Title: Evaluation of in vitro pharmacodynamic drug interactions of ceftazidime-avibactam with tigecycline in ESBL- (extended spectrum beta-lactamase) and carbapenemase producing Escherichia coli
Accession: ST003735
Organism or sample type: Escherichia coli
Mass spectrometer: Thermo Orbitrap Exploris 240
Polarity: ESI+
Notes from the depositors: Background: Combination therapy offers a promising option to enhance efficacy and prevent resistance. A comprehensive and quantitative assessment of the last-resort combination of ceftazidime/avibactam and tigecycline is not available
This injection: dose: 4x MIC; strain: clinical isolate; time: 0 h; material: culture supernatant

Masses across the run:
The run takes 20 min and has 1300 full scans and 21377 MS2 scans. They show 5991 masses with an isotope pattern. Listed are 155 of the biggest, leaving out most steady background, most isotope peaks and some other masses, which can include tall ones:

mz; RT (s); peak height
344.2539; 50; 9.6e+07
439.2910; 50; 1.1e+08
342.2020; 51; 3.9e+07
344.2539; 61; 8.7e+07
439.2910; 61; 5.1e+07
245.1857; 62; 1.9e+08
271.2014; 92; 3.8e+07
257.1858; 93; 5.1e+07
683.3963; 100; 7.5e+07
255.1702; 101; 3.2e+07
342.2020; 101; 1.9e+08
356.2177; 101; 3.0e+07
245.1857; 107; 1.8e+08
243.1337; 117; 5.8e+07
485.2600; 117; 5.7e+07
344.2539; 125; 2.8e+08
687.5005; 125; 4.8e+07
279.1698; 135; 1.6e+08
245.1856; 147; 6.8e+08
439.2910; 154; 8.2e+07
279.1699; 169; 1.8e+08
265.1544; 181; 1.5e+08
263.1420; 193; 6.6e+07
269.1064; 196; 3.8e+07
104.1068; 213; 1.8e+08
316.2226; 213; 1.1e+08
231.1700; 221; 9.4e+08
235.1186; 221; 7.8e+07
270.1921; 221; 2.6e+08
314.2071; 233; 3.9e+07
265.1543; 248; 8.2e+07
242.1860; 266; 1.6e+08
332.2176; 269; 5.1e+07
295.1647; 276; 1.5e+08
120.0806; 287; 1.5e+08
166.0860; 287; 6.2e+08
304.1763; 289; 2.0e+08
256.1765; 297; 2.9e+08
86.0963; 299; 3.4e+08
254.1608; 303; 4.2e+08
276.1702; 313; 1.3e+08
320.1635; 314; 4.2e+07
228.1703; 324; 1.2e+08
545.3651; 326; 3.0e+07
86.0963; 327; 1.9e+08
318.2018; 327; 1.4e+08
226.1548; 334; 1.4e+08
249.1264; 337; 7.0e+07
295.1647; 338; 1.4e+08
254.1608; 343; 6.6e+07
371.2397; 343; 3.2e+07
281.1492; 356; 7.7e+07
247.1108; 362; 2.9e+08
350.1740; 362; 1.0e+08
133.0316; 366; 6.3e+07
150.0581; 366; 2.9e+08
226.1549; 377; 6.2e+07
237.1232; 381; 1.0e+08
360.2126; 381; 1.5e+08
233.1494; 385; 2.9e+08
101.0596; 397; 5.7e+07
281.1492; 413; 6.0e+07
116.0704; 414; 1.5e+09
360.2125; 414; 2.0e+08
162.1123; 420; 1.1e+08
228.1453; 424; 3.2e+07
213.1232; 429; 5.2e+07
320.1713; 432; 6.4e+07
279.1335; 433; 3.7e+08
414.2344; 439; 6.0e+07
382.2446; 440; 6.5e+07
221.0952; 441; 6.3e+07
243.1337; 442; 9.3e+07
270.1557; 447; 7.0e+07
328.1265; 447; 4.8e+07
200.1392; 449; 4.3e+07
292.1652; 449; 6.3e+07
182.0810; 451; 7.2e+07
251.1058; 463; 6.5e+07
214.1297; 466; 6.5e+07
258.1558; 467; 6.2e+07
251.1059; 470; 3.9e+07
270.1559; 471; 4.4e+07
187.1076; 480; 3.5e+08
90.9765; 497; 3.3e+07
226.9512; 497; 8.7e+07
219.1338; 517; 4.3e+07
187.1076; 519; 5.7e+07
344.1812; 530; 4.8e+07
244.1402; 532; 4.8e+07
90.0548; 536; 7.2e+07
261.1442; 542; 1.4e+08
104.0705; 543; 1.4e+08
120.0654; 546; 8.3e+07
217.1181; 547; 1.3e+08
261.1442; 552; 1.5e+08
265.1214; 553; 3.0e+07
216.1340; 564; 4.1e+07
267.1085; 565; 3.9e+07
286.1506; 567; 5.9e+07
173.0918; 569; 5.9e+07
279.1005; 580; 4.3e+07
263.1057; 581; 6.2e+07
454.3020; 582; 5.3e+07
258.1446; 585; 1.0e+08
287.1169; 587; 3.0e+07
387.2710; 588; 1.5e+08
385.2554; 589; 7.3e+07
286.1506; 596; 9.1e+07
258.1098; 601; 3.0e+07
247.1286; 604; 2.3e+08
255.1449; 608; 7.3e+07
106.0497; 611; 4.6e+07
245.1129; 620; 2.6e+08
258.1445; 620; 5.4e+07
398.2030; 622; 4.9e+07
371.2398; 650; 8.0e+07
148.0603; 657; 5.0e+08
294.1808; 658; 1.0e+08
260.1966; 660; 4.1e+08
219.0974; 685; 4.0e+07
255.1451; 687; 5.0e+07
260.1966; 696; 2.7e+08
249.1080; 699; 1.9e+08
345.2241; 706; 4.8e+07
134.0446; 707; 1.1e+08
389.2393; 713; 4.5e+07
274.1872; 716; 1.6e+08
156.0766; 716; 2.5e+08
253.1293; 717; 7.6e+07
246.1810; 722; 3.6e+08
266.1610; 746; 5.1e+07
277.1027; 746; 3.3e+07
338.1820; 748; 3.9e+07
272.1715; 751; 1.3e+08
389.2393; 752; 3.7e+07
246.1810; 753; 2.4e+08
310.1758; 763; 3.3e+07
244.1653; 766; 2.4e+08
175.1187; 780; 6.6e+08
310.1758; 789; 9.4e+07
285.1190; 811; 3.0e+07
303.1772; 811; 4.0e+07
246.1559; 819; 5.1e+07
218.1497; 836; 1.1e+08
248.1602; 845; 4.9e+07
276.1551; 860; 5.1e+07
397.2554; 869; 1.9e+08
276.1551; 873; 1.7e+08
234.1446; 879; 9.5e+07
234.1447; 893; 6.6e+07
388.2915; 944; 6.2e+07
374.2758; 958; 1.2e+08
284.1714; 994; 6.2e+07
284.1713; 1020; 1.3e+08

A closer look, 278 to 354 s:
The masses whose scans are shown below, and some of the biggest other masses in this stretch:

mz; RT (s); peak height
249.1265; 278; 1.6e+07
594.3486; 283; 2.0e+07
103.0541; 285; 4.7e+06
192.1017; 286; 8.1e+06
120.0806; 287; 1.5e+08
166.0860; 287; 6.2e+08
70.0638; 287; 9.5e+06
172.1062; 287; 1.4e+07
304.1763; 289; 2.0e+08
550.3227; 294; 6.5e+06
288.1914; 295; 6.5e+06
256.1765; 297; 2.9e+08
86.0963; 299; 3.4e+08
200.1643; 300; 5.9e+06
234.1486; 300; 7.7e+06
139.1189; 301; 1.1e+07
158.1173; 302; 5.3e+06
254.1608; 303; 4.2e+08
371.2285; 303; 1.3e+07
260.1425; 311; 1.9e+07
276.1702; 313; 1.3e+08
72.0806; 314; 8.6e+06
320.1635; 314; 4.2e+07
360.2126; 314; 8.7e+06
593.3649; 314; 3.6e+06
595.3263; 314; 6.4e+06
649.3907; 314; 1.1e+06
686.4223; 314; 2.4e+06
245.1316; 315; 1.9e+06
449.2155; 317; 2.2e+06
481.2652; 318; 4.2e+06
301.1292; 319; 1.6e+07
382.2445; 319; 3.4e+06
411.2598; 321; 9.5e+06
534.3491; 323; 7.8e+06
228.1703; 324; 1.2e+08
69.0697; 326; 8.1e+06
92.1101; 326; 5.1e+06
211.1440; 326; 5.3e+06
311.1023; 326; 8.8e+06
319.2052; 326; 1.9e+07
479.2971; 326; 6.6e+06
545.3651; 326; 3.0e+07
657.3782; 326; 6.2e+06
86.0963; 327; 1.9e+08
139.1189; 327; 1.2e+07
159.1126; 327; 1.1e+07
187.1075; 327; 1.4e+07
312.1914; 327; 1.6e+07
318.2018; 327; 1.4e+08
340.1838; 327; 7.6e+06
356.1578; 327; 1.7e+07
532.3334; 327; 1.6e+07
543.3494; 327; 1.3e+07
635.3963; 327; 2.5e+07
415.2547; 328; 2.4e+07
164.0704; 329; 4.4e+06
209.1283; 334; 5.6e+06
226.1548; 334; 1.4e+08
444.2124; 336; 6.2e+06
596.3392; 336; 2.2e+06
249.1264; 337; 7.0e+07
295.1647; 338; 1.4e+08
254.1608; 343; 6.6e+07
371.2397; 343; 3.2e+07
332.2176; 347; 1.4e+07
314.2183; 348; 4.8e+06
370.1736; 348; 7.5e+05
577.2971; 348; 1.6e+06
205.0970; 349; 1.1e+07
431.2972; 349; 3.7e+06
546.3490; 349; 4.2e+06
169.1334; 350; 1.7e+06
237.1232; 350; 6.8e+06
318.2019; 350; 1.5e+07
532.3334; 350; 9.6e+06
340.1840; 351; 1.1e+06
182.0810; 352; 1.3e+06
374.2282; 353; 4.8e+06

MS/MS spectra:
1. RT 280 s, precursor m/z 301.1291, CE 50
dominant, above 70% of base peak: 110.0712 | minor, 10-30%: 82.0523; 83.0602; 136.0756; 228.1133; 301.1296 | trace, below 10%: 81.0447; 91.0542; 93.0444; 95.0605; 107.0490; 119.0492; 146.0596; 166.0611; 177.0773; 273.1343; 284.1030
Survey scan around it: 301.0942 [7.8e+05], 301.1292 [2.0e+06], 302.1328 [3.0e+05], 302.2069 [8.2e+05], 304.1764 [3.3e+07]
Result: C15H17N4O3+; most likely C15H16N4O3 as [M+H]+. No structure assigned. (p = 0.93).
Ranked candidates:
- O=C1NC(Cc2cnc[nH]2)C(=O)NC1Cc1ccc(O)cc1 as [M+H]+ (in silico) (0.19)
- YH dipeptide, NC(Cc1ccc(O)cc1)C(=O)NC(Cc1cnc[nH]1)C(=O)O as [M+H-H2O]+ (0.05)
- none of these (0.76)
Peak assignments:
- 301.1296 C15H17N4O3+ (precursor)
- 284.1030 C15H14N3O3+ (NH3 lost)
- 273.1343 C14H17N4O2+ (CO lost)
- 228.1133 C13H14N3O+ (C2H3NO2 lost)
- 166.0611 C7H8N3O2+ (C8H9NO lost)
- 136.0756 C8H10NO+ (C7H7N3O2 lost)
- 110.0712 C5H8N3+ (C10H9NO3 lost)
- 107.0490 C7H7O+ (C8H10N4O2 lost)
- 93.0444 C5H5N2+
- 91.0542 C7H7+
- 83.0602 C4H7N2+
- 81.0447 C4H5N2+

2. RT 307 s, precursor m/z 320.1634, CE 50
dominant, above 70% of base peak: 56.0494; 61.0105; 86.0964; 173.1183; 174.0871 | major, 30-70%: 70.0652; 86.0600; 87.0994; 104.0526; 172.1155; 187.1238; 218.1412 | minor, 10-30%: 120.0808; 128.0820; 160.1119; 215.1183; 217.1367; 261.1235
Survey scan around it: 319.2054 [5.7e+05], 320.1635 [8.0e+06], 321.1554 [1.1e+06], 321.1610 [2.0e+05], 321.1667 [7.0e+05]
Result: C13H26N3O4S+; most likely C13H25N3O4S as [M+H]+. No structure assigned. (p = 0.98).
Peak assignments:
- 218.1412 C13H18N2O+•
- 217.1367 C10H21N2OS+ (C3H5NO3 lost)
- 215.1183 C13H15N2O+
- 187.1238 C12H15N2+
- 174.0871 C6H12N3O3+ (C7H14OS lost)
- 172.1155 C9H18NS+ (C4H8N2O4 lost)
- 160.1119 C11H14N+
- 128.0820 C5H10N3O+ (C8H16O3S lost)
- 120.0808 C8H10N+
- 104.0526 C4H10NS+
- 86.0964 C5H12N+
- 86.0600 C4H8NO+
- 70.0652 C4H8N+
- 61.0105 C2H5S+
- 56.0494 C3H6N+

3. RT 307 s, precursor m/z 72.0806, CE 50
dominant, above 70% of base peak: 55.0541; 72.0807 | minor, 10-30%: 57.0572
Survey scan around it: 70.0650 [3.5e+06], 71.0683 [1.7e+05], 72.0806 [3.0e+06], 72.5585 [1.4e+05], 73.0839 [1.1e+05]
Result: Composition C4H10N+; not identified further. (p = 1.00).
Peak assignments:
- 72.0807 C4H10N+ (precursor)
- 55.0541 C4H7+ (NH3 lost)

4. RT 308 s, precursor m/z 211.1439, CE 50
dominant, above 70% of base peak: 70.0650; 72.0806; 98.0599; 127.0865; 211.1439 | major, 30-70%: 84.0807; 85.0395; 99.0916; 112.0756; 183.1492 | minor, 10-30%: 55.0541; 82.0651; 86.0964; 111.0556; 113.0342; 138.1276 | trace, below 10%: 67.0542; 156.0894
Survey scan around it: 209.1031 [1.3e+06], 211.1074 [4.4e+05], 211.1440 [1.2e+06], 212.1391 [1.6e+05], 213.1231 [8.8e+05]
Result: C11H19N2O2+; most likely C11H18N2O2 as [M+H]+. No structure assigned. (p = 0.95).
Peak assignments:
- 211.1439 C11H19N2O2+ (precursor)
- 183.1492 C10H19N2O+ (CO lost)
- 138.1276 C9H16N+ (C2H3NO2 lost)
- 127.0865 C6H11N2O+ (C5H8O lost)
- 113.0342 C4H5N2O2+ (C7H14 lost)
- 112.0756 C6H10NO+ (C5H9NO lost)
- 111.0556 C5H7N2O+ (C6H12O lost)
- 99.0916 C5H11N2+ (C6H8O2 lost)
- 98.0599 C5H8NO+ (C6H11NO lost)
- 86.0964 C5H12N+ (C6H7NO2 lost)
- 85.0395 C3H5N2O+ (C8H14O lost)
- 84.0807 C5H10N+ (C6H9NO2 lost)
- 82.0651 C5H8N+ (C6H11NO2 lost)
- 72.0806 C4H10N+ (C7H9NO2 lost)
- 70.0650 C4H8N+ (C7H11NO2 lost)
- 67.0542 C5H7+ (C6H12N2O2 lost)
- 55.0541 C4H7+ (C7H12N2O2 lost)

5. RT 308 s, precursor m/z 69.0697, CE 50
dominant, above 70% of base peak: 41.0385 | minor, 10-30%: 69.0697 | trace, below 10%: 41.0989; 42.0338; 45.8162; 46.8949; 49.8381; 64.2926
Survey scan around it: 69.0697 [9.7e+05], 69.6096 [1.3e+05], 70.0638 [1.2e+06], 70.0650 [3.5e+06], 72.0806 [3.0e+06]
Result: Tentative composition C5H9+. (p = 0.88).
Ranked candidates for C5H10O [M+H-H2O]+:
- 2-methyl-3-buten-2-ol, C=CC(C)(C)O (0.11)
- PRENOL, CC(C)=CCO (0.04)
- none of these (0.85)
Peak assignments:
- 69.0697 C5H9+ (precursor)
- 41.0385 C3H5+ (C2H4 lost)

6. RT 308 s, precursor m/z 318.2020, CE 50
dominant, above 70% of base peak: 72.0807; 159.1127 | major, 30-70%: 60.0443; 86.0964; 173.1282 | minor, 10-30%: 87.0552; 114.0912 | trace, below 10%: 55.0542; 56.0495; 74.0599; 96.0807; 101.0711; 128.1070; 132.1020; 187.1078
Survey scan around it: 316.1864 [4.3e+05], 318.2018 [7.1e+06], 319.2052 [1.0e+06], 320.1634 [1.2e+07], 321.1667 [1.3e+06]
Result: C14H28N3O5+; most likely C14H27N3O5 as [M+H]+. No structure assigned. (p = 1.00).
Ranked candidates for C14H27N3O5 [M+H]+:
- Ser-Val-Leu, CC(C)CC(NC(=O)C(NC(=O)C(N)CO)C(C)C)C(=O)O (0.12)
- Ser-Leu-Val, CC(C)CC(NC(=O)C(N)CO)C(=O)NC(C(=O)O)C(C)C (0.06)
- Ser-Val-Ile, CCC(C)C(NC(=O)C(NC(=O)C(N)CO)C(C)C)C(=O)O (0.04)
- none of these (0.78)
Peak assignments:
- 173.1282 C8H17N2O2+ (C6H11NO3 lost)
- 159.1127 C7H15N2O2+ (C7H13NO3 lost)
- 128.1070 C7H14NO+ (C7H14N2O4 lost)
- 114.0912 C6H12NO+
- 101.0711 C4H9N2O+
- 87.0552 C3H7N2O+
- 86.0964 C5H12N+
- 74.0599 C3H8NO+
- 72.0807 C4H10N+
- 60.0443 C2H6NO+
- 55.0542 C4H7+

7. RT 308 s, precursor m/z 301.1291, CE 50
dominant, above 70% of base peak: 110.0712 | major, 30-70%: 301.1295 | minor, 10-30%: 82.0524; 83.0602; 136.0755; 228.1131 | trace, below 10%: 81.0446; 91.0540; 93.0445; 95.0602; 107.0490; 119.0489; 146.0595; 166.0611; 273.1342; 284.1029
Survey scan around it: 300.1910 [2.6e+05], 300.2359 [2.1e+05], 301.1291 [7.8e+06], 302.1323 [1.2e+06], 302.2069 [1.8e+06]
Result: C15H17N4O3+; most likely C15H16N4O3 as [M+H]+. No structure assigned. (p = 0.93).
Ranked candidates:
- O=C1NC(Cc2cnc[nH]2)C(=O)NC1Cc1ccc(O)cc1 as [M+H]+ (in silico) (0.19)
- YH dipeptide, NC(Cc1ccc(O)cc1)C(=O)NC(Cc1cnc[nH]1)C(=O)O as [M+H-H2O]+ (0.05)
- none of these (0.76)
Peak assignments:
- 301.1295 C15H17N4O3+ (precursor)
- 284.1029 C15H14N3O3+ (NH3 lost)
- 273.1342 C14H17N4O2+ (CO lost)
- 228.1131 C13H14N3O+ (C2H3NO2 lost)
- 166.0611 C7H8N3O2+ (C8H9NO lost)
- 136.0755 C8H10NO+ (C7H7N3O2 lost)
- 119.0489 C8H7O+ (C7H10N4O2 lost)
- 110.0712 C5H8N3+ (C10H9NO3 lost)
- 107.0490 C7H7O+ (C8H10N4O2 lost)
- 93.0445 C5H5N2+
- 91.0540 C7H7+
- 83.0602 C4H7N2+
- 81.0446 C4H5N2+

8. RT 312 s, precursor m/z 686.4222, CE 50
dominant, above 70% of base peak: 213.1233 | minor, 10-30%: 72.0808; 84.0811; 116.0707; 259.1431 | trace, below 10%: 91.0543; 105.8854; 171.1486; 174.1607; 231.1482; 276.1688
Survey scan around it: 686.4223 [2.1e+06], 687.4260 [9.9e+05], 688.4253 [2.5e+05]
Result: Tentative composition C35H56N7O7+. (p = 0.67).
Peak assignments:
- 259.1431 C15H19N2O2+
- 231.1482 C14H19N2O+
- 213.1233 C10H17N2O3+
- 174.1607 C8H20N3O+
- 171.1486 C9H19N2O+
- 116.0707 C5H10NO2+
- 91.0543 C7H7+
- 84.0811 C5H10N+
- 72.0808 C4H10N+

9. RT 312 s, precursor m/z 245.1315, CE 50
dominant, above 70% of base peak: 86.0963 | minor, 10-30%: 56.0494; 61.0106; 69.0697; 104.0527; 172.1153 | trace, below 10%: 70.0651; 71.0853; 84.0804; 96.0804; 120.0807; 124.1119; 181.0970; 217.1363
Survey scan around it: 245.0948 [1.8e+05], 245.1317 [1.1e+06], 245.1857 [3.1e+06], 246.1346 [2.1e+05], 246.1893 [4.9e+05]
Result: C11H21N2O2S+; most likely C11H20N2O2S as [M+H]+. No structure assigned. (p = 0.85) The spectrum may be mixed.
Ranked candidates for C11H20N2O2S [M+H]+:
- 3-butan-2-yl-6-(2-methylsulfanylethyl)piperazine-2,5-dione, CCC(C)C1NC(=O)C(CCSC)NC1=O (in silico) (0.08)
- cyclo(L-leucyl-methionyl), CSCCC1NC(=O)C(CC(C)C)NC1=O (0.05)
- none of these (0.87)
Peak assignments:
- 172.1153 C9H18NS+ (C2H3NO2 lost)
- 124.1119 C8H14N+ (C3H7NO2S lost)
- 104.0527 C4H10NS+ (C7H11NO2 lost)
- 86.0963 C5H12N+ (C6H9NO2S lost)
- 71.0853 C5H11+ (C6H10N2O2S lost)
- 70.0651 C4H8N+ (C7H13NO2S lost)
- 69.0697 C5H9+ (C6H12N2O2S lost)
- 61.0106 C2H5S+ (C9H16N2O2 lost)
- 56.0494 C3H6N+ (C8H15NO2S lost)

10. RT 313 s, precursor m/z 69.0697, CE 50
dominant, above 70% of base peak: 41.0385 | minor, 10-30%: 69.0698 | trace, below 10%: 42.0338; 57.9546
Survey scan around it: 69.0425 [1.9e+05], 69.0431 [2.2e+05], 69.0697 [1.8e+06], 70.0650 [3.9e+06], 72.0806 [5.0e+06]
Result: Tentative composition C5H9+. (p = 0.80).
Peak assignments:
- 69.0698 C5H9+ (precursor)
- 41.0385 C3H5+ (C2H4 lost)

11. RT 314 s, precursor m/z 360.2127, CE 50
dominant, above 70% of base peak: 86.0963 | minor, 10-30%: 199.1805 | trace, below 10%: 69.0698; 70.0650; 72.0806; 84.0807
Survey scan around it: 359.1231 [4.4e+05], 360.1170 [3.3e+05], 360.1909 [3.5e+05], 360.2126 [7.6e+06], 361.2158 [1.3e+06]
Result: C16H30N3O6+; most likely C16H29N3O6 as [M+H]+. No structure assigned. (p = 0.98).
Ranked candidates for C16H29N3O6 [M+H]+:
- Ile-Ile-Asp, CCC(C)C(N)C(=O)NC(C(=O)NC(CC(=O)O)C(=O)O)C(C)CC (0.11)
- Ile-Leu-Asp, CCC(C)C(N)C(=O)NC(CC(C)C)C(=O)NC(CC(=O)O)C(=O)O (0.09)
- Leu-Ile-Asp, CCC(C)C(NC(=O)C(N)CC(C)C)C(=O)NC(CC(=O)O)C(=O)O (0.08)
- Leu-Leu-Asp, CC(C)CC(N)C(=O)NC(CC(C)C)C(=O)NC(CC(=O)O)C(=O)O (0.06)
- none of these (0.66)
Peak assignments:
- 199.1805 C11H23N2O+ (C5H7NO5 lost)
- 86.0963 C5H12N+

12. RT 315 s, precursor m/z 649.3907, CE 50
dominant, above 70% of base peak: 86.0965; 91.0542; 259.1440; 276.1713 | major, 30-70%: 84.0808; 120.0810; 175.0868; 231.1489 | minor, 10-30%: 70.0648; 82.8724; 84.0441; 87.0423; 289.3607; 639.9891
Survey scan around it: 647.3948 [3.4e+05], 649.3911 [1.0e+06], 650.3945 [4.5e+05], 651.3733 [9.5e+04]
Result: Tentative composition C32H53N6O8+. (p = 0.54).
Peak assignments:
- 276.1713 C15H22N3O2+
- 259.1440 C15H19N2O2+
- 231.1489 C14H19N2O+
- 175.0868 C10H11N2O+
- 120.0810 C8H10N+
- 91.0542 C7H7+
- 86.0965 C5H12N+
- 84.0808 C5H10N+
- 84.0441 C4H6NO+
- 70.0648 C4H8N+

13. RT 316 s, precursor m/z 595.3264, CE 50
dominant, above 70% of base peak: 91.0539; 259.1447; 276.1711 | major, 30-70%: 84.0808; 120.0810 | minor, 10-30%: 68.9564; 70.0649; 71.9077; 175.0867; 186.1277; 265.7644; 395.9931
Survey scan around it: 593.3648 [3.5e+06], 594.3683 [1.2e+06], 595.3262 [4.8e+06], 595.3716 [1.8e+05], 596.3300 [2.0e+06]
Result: Small ions: 120.0810 C8H10N+, 91.0539 C7H7+, 84.0808 C5H10N+, 70.0649 C4H8N+.

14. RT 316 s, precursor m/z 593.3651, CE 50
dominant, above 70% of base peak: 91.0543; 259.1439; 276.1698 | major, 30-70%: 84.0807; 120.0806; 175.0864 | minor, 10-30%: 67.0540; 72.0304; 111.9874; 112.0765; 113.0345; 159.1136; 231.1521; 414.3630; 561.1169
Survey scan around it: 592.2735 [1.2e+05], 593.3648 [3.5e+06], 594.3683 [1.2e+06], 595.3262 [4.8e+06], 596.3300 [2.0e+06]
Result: Small ions: 120.0806 C8H10N+, 113.0345 C4H5N2O2+, 91.0543 C7H7+, 84.0807 C5H10N+, 67.0540 C5H7+. Ranked ion formulas (unconfirmed): C29H49N6O7+, score 0.34.

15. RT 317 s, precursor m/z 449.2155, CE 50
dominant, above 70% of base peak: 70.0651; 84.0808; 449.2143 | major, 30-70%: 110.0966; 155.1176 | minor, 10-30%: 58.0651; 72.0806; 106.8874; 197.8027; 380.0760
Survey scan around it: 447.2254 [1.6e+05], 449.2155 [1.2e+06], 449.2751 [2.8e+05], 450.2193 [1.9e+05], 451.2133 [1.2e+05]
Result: [M+K]+ of C20H34N4O5; probably CC(C)C(N)C(=O)NC(C(=O)N1CCCC1C(=O)N1CCCC1C(=O)O)C(C)C or a near isomer. (p = 0.74). Class: Polypeptides. Another ion of the same compound would help confirm this.
Peak assignments:
- 449.2143 C20H34KN4O5+ (precursor)
- 155.1176 C8H15N2O+
- 110.0966 C7H12N+
- 84.0808 C5H10N+
- 72.0806 C4H10N+
- 70.0651 C4H8N+
- 58.0651 C3H8N+

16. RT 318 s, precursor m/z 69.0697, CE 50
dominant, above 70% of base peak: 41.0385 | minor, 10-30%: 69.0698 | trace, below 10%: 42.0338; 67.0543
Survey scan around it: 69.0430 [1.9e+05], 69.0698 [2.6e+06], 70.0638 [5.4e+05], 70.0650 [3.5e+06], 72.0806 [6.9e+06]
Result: Composition C5H9+; not identified further. (p = 0.92).
Ranked candidates for C5H10O [M+H-H2O]+:
- 2-methyl-3-buten-2-ol, C=CC(C)(C)O (0.16)
- 1-methylcyclobutan-1-ol, CC1(O)CCC1 (0.03)
- none of these (0.81)
Peak assignments:
- 69.0698 C5H9+ (precursor)
- 41.0385 C3H5+ (C2H4 lost)

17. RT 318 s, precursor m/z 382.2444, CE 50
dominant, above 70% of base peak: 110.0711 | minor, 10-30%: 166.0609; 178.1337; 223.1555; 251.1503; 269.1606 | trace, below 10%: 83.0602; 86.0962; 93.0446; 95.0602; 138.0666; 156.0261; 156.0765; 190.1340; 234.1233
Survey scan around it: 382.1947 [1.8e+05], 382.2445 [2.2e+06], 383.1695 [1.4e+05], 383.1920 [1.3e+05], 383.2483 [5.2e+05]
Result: C18H32N5O4+; most likely C18H31N5O4 as [M+H]+. No structure assigned. (p = 1.00).
Ranked candidates for C18H31N5O4 [M+H]+:
- CC(C)CC(N)C(=O)NC(Cc1cnc[nH]1)C(=O)NC(CC(C)C)C(=O)O (0.15)
- CCC(C)C(NC(=O)C(Cc1cnc[nH]1)NC(=O)C(N)CC(C)C)C(=O)O (0.09)
- CCC(C)C(N)C(=O)NC(Cc1cnc[nH]1)C(=O)NC(CC(C)C)C(=O)O (0.05)
- CCC(C)C(N)C(=O)NC(Cc1cnc[nH]1)C(=O)NC(C(=O)O)C(C)CC (0.04)
- none of these (0.67)
Peak assignments:
- 269.1606 C12H21N4O3+ (C6H11NO lost)
- 251.1503 C12H19N4O2+ (C6H13NO2 lost)
- 234.1233 C12H16N3O2+ (C6H16N2O2 lost)
- 223.1555 C11H19N4O+ (C7H13NO3 lost)
- 178.1337 C10H16N3+
- 166.0609 C7H8N3O2+
- 110.0711 C5H8N3+
- 95.0602 C5H7N2+
- 86.0962 C5H12N+
- 83.0602 C4H7N2+

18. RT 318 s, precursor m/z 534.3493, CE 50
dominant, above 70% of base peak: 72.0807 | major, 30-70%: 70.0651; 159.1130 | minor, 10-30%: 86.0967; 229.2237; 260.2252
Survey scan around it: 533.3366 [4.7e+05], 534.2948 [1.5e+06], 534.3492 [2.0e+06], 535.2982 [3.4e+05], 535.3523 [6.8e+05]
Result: Small ions: 159.1130 C7H15N2O2+, 86.0967 C5H12N+, 72.0807 C4H10N+, 70.0651 C4H8N+.

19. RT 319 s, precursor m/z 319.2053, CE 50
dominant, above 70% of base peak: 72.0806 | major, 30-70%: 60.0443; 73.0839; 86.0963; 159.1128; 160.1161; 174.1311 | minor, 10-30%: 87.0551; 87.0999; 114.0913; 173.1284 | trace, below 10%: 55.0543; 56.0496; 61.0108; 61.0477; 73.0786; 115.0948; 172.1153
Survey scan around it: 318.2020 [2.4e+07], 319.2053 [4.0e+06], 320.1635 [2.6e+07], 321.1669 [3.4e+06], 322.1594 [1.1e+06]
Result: C14H28N3O5+; most likely C14H27N3O5 as [M+H]+. No structure assigned. What was isolated is the M+1 isotope of that ion. (p = 0.90)

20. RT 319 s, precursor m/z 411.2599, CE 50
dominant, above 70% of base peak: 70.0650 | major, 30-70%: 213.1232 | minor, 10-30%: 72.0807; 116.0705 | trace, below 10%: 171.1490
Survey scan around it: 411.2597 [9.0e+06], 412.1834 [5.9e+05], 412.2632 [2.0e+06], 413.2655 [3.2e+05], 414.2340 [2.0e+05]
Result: Appears at about the same time as scan 15, and the two masses fit one molecule, C20H34N4O5, as [M+K]+ there and [M+H]+ here. [M+H]+ of C20H34N4O5; a weak lead is CC(C)C(N)C(=O)NC(C(=O)N1CCCC1C(=O)N1CCCC1C(=O)O)C(C)C or something close to it. (p = 0.56).
Peak assignments:
- 213.1232 C10H17N2O3+ (C10H18N2O2 lost)
- 171.1490 C9H19N2O+
- 116.0705 C5H10NO2+
- 72.0807 C4H10N+
- 70.0650 C4H8N+

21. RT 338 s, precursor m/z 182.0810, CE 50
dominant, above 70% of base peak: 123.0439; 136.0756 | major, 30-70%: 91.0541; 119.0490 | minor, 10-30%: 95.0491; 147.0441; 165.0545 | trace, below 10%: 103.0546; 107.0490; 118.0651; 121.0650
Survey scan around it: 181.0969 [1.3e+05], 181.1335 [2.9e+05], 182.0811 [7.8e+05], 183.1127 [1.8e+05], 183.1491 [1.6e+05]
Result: Level 2: Tyrosine | C9H11NO3 | [M+H]+ | NC(Cc1ccc(O)cc1)C(=O)O.
Peak assignments:
- 165.0545 C9H9O3+ (NH3 lost)
- 147.0441 C9H7O2+ (H2O + NH3 lost)
- 136.0756 C8H10NO+ (CH2O2 lost)
- 123.0439 C7H7O2+ (C2H5NO lost)
- 121.0650 C8H9O+ (CH3NO2 lost)
- 119.0490 C8H7O+ (CH5NO2 lost)
- 118.0651 C8H8N+ (CH2O2 + H2O lost)
- 107.0490 C7H7O+ (C2H5NO2 lost)
- 103.0546 C8H7+ (CH5NO3 lost)
- 95.0491 C6H7O+ (C3H5NO2 lost)
- 91.0541 C7H7+ (C2H5NO3 lost)

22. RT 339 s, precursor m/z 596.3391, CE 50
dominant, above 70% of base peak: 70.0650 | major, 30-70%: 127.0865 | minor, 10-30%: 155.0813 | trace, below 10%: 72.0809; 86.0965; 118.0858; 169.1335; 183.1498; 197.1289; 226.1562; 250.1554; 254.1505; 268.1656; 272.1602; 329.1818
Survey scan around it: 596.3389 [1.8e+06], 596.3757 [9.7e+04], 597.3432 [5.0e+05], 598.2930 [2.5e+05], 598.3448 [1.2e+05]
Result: C27H46N7O8+; most likely C27H45N7O8 as [M+H]+. No structure assigned. (p = 0.93).
Ranked candidates for C27H45N7O8 [M+H]+:
- CC(C)CC(NC(=O)C1CCCN1C(=O)CN)C(=O)NCC(=O)N1CCCC1C(=O)NC(C(=O)NCC(=O)O)C(C)C (in silico) (0.10)
- none of these (0.90)
Peak assignments:
- 272.1602 C12H22N3O4+
- 254.1505 C12H20N3O3+
- 183.1498 C10H19N2O+
- 169.1335 C9H17N2O+
- 155.0813 C7H11N2O2+
- 127.0865 C6H11N2O+
- 118.0858 C5H12NO2+
- 86.0965 C5H12N+
- 72.0809 C4H10N+
- 70.0650 C4H8N+

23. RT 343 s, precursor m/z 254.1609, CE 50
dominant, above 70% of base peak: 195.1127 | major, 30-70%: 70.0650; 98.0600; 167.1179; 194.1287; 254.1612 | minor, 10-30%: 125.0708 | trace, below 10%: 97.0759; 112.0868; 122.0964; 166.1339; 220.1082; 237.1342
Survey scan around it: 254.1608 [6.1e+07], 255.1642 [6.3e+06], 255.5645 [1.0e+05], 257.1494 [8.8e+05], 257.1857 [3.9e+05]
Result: Composition C11H20N5O2+; not identified further. (p = 1.00).
Peak assignments:
- 254.1612 C11H20N5O2+ (precursor)
- 237.1342 C11H17N4O2+ (NH3 lost)
- 195.1127 C10H15N2O2+ (CH5N3 lost)
- 194.1287 C10H16N3O+ (CH4N2O lost)
- 167.1179 C9H15N2O+ (C2H5N3O lost)
- 166.1339 C9H16N3+ (C2H4N2O2 lost)
- 125.0708 C6H9N2O+ (C5H11N3O lost)
- 122.0964 C8H12N+ (C3H8N4O2 lost)
- 98.0600 C5H8NO+ (C6H12N4O lost)
- 97.0759 C5H9N2+ (C6H11N3O2 lost)
- 70.0650 C4H8N+ (C7H12N4O2 lost)

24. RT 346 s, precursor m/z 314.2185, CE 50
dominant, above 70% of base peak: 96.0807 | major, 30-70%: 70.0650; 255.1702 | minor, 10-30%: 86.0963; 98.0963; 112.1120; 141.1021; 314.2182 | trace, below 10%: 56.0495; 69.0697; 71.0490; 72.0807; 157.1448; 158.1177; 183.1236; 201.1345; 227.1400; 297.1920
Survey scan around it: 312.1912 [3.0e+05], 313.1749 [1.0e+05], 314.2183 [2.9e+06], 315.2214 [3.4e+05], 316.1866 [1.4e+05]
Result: Tentative composition C14H28N5O3+. (p = 0.87).
Peak assignments:
- 314.2182 C14H28N5O3+ (precursor)
- 297.1920 C14H25N4O3+ (NH3 lost)
- 255.1702 C13H23N2O3+ (CH5N3 lost)
- 201.1345 C8H17N4O2+ (C6H11NO lost)
- 183.1236 C8H15N4O+ (C6H13NO2 lost)
- 158.1177 C8H16NO2+ (C6H12N4O lost)
- 157.1448 C7H17N4+ (C7H11NO3 lost)
- 141.1021 C7H13N2O+ (C7H15N3O2 lost)
- 112.1120 C7H14N+
- 98.0963 C6H12N+
- 96.0807 C6H10N+
- 86.0963 C5H12N+
- 72.0807 C4H10N+
- 71.0490 C4H7O+
- 70.0650 C4H8N+
- 69.0697 C5H9+
- 56.0495 C3H6N+

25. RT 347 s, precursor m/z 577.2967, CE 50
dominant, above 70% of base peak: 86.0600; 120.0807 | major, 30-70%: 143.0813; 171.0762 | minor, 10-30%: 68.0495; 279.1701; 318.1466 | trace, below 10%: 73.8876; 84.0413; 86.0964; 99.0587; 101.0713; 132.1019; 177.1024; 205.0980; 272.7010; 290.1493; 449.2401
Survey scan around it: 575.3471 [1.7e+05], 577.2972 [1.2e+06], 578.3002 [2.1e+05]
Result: C27H41N6O8+; most likely C27H40N6O8 as [M+H]+. No structure assigned. (p = 0.99).
Peak assignments:
- 449.2401 C22H33N4O6+ (C5H8N2O2 lost)
- 318.1466 C18H22O5+•
- 290.1493 C15H20N3O3+
- 279.1701 C15H23N2O3+
- 177.1024 C10H13N2O+
- 171.0762 C7H11N2O3+
- 143.0813 C6H11N2O2+
- 120.0807 C8H10N+
- 101.0713 C4H9N2O+
- 86.0964 C5H12N+
- 86.0600 C4H8NO+
- 68.0495 C4H6N+

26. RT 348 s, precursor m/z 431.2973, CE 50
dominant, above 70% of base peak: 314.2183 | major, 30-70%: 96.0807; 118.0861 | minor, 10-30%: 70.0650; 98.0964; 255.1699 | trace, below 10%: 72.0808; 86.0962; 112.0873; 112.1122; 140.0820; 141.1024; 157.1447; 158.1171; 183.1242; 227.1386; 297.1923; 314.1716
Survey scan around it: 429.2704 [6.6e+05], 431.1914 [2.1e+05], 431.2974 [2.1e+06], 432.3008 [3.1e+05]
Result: Formula only (level 4): C19H38N6O5, [M+H]+.
Peak assignments:
- 314.2183 C14H28N5O3+ (C5H11NO2 lost)
- 314.1716 C14H24N3O5+ (C5H15N3 lost)
- 297.1923 C14H25N4O3+ (C5H14N2O2 lost)
- 255.1699 C13H23N2O3+ (C6H16N4O2 lost)
- 183.1242 C8H15N4O+
- 157.1447 C7H17N4+
- 141.1024 C7H13N2O+
- 118.0861 C5H12NO2+
- 112.1122 C7H14N+
- 98.0964 C6H12N+
- 96.0807 C6H10N+
- 86.0962 C5H12N+
- 70.0650 C4H8N+

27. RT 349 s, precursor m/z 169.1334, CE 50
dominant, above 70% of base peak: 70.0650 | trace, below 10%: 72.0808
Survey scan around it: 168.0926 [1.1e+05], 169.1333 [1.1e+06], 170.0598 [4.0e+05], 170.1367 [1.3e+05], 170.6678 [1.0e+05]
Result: Composition C9H17N2O+; not identified further. (p = 1.00).
Peak assignments:
- 72.0808 C4H10N+ (C5H7NO lost)
- 70.0650 C4H8N+ (C5H9NO lost)

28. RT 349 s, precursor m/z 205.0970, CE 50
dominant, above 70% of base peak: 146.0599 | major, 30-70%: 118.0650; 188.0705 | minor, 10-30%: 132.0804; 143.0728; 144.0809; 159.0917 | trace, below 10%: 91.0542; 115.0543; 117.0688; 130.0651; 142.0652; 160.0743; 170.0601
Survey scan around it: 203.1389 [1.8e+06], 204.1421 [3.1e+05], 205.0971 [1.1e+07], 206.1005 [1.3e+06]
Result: [M+H]+ of Tryptophan (C11H12N2O2); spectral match. NC(Cc1c[nH]c2ccccc12)C(=O)O Stereochemistry is not determined.
Peak assignments:
- 188.0705 C11H10NO2+ (NH3 lost)
- 170.0601 C11H8NO+ (H2O + NH3 lost)
- 159.0917 C10H11N2+ tryptophan immonium
- 146.0599 C9H8NO+ (C2H5NO lost)
- 144.0809 C10H10N+ (CH3NO2 lost)
- 143.0728 C10H9N+•
- 142.0652 C10H8N+ (CH5NO2 lost)
- 132.0804 C9H10N+ (piece *Cc1c[nH]c2ccccc12)
- 130.0651 C9H8N+ indolylmethyl (quinolinium)
- 118.0650 C8H8N+ (piece *c1c[nH]c2ccccc12)
- 117.0688 C9H9+ (C2H4N2O2 lost)
- 115.0543 C9H7+ (C2H6N2O2 lost)
- 91.0542 C7H7+ (C4H6N2O2 lost)

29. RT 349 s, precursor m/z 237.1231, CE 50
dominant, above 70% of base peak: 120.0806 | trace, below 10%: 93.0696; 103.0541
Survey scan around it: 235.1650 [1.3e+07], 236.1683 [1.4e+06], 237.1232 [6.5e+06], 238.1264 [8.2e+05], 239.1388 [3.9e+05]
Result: C12H17N2O3+; most likely C12H16N2O3 as [M+H]+. No structure assigned. (p = 1.00).
Peak assignments:
- 120.0806 C8H10N+ (C4H7NO3 lost)
- 103.0541 C8H7+ (C4H10N2O3 lost)

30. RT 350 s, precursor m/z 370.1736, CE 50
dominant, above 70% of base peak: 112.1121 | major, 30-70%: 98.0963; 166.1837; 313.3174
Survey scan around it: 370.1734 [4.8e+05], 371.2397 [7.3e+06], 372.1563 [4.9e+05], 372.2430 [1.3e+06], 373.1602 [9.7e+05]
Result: C15H29KN3O5+; most likely C15H29N3O5 as [M+K]+. No structure assigned. Another ion of the same compound would help confirm this. (p = 0.91).
Peak assignments:
- 112.1121 C7H14N+
- 98.0963 C6H12N+

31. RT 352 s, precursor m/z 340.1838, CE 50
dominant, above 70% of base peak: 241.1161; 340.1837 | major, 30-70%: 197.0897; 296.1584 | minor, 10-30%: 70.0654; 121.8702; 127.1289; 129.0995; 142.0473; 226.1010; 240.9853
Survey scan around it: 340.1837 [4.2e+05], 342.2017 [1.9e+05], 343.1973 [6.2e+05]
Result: C14H27N3NaO5+; most likely C14H27N3O5 as [M+Na]+. No structure assigned. (p = 0.95).
Ranked candidates for C14H27N3O5 [M+Na]+:
- Thr-Val-Val, CC(C)C(NC(=O)C(NC(=O)C(N)C(C)O)C(C)C)C(=O)O (0.30)
- none of these (0.70)
Peak assignments:
- 340.1837 C14H27N3NaO5+ (precursor)
- 296.1584 C12H23N3NaO4+ (C2H4O lost)
- 241.1161 C9H18N2NaO4+ (C5H9NO lost)
- 197.0897 C7H14N2NaO3+ (C7H13NO2 lost)
- 142.0473 C4H9NNaO3+ (C10H18N2O2 lost)
- 70.0654 C4H8N+

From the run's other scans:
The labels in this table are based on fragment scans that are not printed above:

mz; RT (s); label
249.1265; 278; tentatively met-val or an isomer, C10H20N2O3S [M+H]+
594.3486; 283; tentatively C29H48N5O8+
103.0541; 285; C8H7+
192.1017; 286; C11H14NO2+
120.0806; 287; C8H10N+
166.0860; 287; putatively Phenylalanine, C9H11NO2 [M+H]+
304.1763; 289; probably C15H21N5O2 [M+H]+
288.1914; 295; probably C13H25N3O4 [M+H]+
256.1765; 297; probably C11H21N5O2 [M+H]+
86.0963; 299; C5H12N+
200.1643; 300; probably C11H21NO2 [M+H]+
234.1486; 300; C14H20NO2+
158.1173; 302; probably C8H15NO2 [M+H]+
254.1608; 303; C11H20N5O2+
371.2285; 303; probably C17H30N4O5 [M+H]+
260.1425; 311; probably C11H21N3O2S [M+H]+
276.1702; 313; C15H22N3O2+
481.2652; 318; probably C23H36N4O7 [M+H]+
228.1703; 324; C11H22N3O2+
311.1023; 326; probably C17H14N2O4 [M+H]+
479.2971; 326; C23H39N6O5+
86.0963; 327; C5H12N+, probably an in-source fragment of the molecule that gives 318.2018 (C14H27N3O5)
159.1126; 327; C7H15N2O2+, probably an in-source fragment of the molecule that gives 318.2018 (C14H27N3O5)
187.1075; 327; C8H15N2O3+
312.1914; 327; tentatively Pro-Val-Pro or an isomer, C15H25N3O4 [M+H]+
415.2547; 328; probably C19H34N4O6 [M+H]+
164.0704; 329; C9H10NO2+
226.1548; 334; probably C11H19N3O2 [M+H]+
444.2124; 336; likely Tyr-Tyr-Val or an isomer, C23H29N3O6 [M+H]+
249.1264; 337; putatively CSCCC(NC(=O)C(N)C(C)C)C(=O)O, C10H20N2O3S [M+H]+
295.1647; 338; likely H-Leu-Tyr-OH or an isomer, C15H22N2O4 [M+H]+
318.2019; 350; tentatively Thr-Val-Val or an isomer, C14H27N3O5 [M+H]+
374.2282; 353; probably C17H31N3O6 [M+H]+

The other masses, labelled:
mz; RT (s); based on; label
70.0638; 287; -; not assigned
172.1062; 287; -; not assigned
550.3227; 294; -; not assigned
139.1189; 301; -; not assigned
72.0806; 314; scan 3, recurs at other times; C4H10N+ (perhaps background, or a peak's tail)
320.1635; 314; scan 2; probably C13H25N3O4S [M+H]+
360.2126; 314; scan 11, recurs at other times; probably C16H29N3O6 [M+H]+ (perhaps background, or a peak's tail)
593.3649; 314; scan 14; not assigned
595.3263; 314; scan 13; not assigned
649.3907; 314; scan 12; tentatively C32H53N6O8+
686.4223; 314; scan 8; tentatively C35H56N7O7+
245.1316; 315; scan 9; probably C11H20N2O2S [M+H]+ (the spectrum may be mixed)
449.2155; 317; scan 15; likely CC(C)C(N)C(=O)NC(C(=O)N1CCCC1C(=O)N1CCCC1C(=O)O)C(C)C or an isomer, C20H34N4O5 [M+K]+
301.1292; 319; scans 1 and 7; probably C15H16N4O3 [M+H]+
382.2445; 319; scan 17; probably C18H31N5O4 [M+H]+
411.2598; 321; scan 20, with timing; probably [M+H]+ of the molecule that gives 449.2155 (C20H34N4O5)
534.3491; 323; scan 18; not assigned
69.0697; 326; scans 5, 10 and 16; tentatively C5H9+
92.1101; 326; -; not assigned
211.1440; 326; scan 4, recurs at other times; probably C11H18N2O2 [M+H]+ (perhaps background, or a peak's tail)
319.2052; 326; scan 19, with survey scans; probably an isotope peak of 318.2018
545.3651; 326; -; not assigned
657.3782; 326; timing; probably [2M+Na]+ of the molecule that gives 318.2018 (C14H27N3O5)
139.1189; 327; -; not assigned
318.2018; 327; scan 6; probably C14H27N3O5 [M+H]+
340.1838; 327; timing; probably [M+Na]+ of the molecule that gives 318.2018 (C14H27N3O5)
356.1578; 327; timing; probably [M+K]+ of the molecule that gives 318.2018 (C14H27N3O5)
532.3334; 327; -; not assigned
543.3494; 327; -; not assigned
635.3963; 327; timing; probably [2M+H]+ of the molecule that gives 318.2018 (C14H27N3O5)
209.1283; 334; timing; probably [M+H-NH3]+ of the molecule that gives 226.1548 (C11H19N3O2)
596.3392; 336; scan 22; probably C27H45N7O8 [M+H]+
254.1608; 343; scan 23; C11H20N5O2+
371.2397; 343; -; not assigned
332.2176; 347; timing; probably [M+H]+ of the molecule that gives 370.1736 (C15H29N3O5)
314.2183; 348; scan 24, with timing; C14H28N5O3+, probably an in-source fragment of the molecule that gives 431.2972 (C19H38N6O5)
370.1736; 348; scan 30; probably C15H29N3O5 [M+K]+
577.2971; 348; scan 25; probably C27H40N6O8 [M+H]+
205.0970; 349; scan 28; putatively Tryptophan, C11H12N2O2 [M+H]+
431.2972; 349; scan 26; probably C19H38N6O5 [M+H]+
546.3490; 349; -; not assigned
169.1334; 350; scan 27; C9H17N2O+
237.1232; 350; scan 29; probably C12H16N2O3 [M+H]+
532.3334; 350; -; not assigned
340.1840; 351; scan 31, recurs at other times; probably C14H27N3O5 [M+Na]+ (perhaps background, or a peak's tail)
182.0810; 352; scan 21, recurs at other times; putatively Tyrosine, C9H11NO3 [M+H]+ (perhaps background, or a peak's tail)

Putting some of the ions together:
- At 317 s, 2 masses probably come from one molecule, likely CC(C)C(N)C(=O)NC(C(=O)N1CCCC1C(=O)N1CCCC1C(=O)O)C(C)C or an isomer (C20H34N4O5): 449.2155 [M+K]+ and 411.2598 [M+H]+.
- At 327 s, 7 masses probably come from one molecule, C14H27N3O5: 318.2018 [M+H]+, 340.1838 [M+Na]+, 356.1578 [M+K]+, 635.3963 [2M+H]+, 657.3782 [2M+Na]+, 86.0963 fragment and 159.1126 fragment.
- At 334 s, 2 masses probably come from one molecule, C11H19N3O2: 226.1548 [M+H]+ and 209.1283 [M+H-NH3]+.
- At 348 s, 2 masses probably come from one molecule, C15H29N3O5: 370.1736 [M+K]+ and 332.2176 [M+H]+.
- At 349 s, 2 masses probably come from one molecule, C19H38N6O5: 431.2972 [M+H]+ and 314.2183 fragment.